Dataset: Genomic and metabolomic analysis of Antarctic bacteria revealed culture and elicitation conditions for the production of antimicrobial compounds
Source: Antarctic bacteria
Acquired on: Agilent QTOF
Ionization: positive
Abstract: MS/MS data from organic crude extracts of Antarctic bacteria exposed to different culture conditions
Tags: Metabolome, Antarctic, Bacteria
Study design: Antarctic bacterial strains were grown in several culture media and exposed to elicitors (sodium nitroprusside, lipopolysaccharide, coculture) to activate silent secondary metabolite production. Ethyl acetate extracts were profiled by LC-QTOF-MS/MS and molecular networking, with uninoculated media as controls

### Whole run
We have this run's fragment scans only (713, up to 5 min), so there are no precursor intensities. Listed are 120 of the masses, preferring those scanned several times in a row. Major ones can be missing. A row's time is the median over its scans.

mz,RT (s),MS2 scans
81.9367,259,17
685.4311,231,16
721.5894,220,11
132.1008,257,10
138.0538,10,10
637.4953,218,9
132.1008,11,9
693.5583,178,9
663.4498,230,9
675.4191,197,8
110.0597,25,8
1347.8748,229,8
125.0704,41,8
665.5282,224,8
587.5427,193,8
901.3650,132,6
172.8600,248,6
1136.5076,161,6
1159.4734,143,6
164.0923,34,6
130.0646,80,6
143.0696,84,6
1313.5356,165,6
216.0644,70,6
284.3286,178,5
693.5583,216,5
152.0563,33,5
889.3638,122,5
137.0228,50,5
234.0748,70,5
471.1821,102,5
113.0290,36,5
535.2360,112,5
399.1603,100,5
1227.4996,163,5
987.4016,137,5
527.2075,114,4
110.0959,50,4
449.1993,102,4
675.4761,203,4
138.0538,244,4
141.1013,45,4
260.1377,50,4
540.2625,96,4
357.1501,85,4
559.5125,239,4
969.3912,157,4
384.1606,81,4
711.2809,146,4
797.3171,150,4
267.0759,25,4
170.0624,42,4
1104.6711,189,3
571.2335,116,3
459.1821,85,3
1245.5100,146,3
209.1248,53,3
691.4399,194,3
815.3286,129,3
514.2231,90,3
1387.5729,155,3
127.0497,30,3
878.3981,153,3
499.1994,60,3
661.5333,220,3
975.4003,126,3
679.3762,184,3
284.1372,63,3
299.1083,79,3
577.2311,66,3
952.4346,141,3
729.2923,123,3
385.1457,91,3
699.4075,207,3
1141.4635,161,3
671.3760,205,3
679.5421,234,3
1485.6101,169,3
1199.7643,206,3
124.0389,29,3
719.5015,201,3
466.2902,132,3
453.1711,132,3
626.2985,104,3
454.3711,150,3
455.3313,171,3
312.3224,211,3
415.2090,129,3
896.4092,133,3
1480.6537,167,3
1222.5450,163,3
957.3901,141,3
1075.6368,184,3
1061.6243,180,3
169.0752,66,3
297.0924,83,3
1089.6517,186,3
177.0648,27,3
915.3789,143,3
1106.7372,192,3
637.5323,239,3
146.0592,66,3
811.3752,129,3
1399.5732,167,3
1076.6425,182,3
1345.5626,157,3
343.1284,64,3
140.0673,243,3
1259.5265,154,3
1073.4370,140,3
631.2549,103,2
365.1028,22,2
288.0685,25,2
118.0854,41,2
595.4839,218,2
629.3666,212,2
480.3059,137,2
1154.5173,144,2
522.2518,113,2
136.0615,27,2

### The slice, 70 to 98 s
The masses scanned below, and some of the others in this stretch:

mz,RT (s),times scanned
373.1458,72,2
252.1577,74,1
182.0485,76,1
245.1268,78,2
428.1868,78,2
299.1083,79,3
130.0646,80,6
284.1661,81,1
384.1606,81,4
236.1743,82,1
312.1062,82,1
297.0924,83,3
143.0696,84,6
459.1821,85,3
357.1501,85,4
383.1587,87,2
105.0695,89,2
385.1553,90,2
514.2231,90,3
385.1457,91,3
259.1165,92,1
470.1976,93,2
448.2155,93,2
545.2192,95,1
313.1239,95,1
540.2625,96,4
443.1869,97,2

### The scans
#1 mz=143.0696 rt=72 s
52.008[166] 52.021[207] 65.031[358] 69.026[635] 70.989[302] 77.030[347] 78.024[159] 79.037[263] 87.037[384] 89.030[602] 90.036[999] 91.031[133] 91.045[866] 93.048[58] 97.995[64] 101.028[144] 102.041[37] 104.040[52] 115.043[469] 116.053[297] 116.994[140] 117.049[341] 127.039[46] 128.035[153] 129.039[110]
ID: Ion formula C7H11O3+; adduct and structure open. This scan alone may not settle the call. Some main peaks are unassigned, so the spectrum may be mixed.

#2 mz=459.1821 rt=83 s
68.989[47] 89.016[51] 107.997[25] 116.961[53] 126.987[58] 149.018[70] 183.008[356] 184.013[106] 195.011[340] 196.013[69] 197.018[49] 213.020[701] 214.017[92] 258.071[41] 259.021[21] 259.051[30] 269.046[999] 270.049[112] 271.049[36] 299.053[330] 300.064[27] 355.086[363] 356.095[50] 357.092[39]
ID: C19H32NaO11+; most likely C19H32O11 as [M+Na]+. No structure assigned. This scan alone may not settle the call.
Possible structures for C19H32O11 [M+Na]+ (probability):
CC(O)CC(=O)OC(C)CC(=O)OC(C)CC(=O)OC(C)CC(=O)OCC(O)CO, p=35%
something else, p=65%

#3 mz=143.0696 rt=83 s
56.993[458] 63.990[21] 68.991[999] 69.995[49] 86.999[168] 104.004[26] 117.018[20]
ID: Tentative composition C7H11O3+. This scan alone may not settle the call. Some main peaks are unassigned, so the spectrum may be mixed.

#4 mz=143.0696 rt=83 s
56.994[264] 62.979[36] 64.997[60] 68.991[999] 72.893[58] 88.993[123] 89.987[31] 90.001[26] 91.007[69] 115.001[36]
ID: Tentative composition C7H11O3+. This scan alone may not settle the call. Some main peaks are unassigned, so the spectrum may be mixed.

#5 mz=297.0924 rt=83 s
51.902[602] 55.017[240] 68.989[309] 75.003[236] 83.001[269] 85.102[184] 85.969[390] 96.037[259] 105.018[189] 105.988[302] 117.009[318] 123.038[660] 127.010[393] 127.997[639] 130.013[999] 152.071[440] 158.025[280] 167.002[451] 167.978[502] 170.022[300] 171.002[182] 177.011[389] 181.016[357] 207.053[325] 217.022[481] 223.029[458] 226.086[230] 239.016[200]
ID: By mass alone: 105.018 C3H5O4+, 85.102 C6H13+, 55.017 C3H3O+.

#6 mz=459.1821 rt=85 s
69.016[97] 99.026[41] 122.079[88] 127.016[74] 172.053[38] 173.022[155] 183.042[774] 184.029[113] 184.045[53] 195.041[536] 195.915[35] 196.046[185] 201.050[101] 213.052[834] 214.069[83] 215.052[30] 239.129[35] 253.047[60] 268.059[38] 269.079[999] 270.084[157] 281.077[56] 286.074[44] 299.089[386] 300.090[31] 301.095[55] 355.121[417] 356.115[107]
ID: C19H32NaO11+; most likely C19H32O11 as [M+Na]+. No structure assigned. This scan alone may not settle the call.
Possible structures for C19H32O11 [M+Na]+ (probability):
CC(O)CC(=O)OC(C)CC(=O)OC(C)CC(=O)OC(C)CC(=O)OCC(O)CO, p=35%
something else, p=65%

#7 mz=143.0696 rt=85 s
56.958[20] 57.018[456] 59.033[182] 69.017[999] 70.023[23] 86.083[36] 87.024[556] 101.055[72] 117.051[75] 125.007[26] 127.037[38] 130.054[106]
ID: Tentative composition C7H11O3+. This scan alone may not settle the call. Some main peaks are unassigned, so the spectrum may be mixed.

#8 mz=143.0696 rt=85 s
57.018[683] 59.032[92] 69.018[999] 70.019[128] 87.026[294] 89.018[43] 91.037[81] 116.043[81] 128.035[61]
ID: Tentative composition C7H11O3+. This scan alone may not settle the call. Some main peaks are unassigned, so the spectrum may be mixed.

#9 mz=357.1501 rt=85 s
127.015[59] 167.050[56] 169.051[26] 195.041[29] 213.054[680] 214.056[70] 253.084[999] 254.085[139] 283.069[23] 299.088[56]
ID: Unassigned.

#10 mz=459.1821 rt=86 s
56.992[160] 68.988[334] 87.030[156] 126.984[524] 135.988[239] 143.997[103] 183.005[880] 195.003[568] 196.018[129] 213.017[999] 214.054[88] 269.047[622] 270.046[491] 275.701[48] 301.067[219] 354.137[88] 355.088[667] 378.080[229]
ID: Ion formula C19H32NaO11+; adduct and structure open. This scan alone may not settle the call.

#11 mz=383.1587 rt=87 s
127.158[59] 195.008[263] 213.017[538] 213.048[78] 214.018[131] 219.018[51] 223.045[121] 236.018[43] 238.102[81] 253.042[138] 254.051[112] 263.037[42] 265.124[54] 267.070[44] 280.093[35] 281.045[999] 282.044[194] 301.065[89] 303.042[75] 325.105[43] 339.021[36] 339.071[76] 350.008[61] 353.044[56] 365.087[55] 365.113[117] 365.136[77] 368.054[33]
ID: Tentative composition C21H23N2O5+.

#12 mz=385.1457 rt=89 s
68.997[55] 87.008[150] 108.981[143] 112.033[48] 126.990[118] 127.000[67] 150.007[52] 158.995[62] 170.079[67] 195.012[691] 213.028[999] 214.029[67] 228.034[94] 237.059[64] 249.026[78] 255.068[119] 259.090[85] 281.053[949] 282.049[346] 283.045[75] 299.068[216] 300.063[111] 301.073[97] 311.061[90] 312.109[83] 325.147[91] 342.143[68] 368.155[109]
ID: Ion formula C16H26NaO9+; adduct and structure open. This scan alone may not settle the call.

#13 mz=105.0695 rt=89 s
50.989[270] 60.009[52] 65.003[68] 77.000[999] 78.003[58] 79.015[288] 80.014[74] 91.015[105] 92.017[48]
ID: Ion formula C8H9+; adduct and structure open. This scan alone may not settle the call. Some main peaks are unassigned, so the spectrum may be mixed.

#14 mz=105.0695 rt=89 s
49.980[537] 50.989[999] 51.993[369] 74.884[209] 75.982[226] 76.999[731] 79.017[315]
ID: Tentative composition C8H9+. Some main peaks are unassigned, so the spectrum may be mixed.

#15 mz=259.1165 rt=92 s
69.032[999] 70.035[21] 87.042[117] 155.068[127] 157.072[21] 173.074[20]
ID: Tentative composition C12H19O6+.

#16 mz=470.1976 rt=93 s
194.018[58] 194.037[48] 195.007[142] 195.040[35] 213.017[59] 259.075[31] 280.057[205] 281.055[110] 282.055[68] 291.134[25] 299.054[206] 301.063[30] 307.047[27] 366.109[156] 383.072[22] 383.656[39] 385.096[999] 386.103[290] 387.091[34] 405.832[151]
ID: Unassigned.

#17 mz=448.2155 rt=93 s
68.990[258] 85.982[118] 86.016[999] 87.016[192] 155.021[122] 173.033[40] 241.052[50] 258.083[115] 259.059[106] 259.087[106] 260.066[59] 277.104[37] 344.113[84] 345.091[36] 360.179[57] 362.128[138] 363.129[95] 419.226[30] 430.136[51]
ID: Tentative composition C20H34NO10+. This ion alone may not settle the call.

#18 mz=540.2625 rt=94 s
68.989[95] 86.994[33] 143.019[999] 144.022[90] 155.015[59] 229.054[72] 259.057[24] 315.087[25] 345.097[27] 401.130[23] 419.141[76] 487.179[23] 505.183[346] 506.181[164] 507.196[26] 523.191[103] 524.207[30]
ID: C23H42NO13+; most likely C23H38O13 as [M+NH4]+. No structure assigned. This ion alone may not settle the call.

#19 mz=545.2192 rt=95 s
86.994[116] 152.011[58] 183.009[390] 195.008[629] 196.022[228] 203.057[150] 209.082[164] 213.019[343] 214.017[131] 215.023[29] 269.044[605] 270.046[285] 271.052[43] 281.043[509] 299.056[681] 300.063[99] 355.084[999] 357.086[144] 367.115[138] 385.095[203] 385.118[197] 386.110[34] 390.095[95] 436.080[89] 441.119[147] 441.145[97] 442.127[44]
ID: Appears at about the same time as scan 18, and together they fit one molecule, C23H38O13, as [M+NH4]+ there and [M+Na]+ here. That would make the ion C23H38NaO13+.

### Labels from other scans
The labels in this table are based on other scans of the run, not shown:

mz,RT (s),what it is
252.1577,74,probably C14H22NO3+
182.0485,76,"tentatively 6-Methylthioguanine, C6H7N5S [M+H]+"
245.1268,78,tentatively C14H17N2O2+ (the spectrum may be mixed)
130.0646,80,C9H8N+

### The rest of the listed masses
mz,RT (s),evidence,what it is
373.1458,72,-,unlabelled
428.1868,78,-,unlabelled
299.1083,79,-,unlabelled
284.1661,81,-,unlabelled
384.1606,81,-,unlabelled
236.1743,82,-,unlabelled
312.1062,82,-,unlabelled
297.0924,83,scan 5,unlabelled
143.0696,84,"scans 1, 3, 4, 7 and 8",probably C7H11O3+ (the spectrum may be mixed)
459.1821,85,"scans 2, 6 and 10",probably C19H32O11 [M+Na]+
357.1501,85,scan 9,unlabelled
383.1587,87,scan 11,tentatively C21H23N2O5+
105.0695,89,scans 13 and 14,probably C8H9+ (the spectrum may be mixed)
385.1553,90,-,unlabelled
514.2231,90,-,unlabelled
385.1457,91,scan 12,probably C16H26NaO9+
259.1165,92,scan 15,tentatively C12H19O6+
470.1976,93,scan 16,unlabelled
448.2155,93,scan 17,tentatively C20H34NO10+
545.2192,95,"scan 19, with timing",probably [M+Na]+ of the molecule that gives 540.2625 (C23H38O13)
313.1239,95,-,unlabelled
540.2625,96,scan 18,probably C23H38O13 [M+NH4]+
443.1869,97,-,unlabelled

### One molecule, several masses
- At 96 s, 2 masses probably come from one molecule, C23H38O13: 540.2625 [M+NH4]+ and 545.2192 [M+Na]+.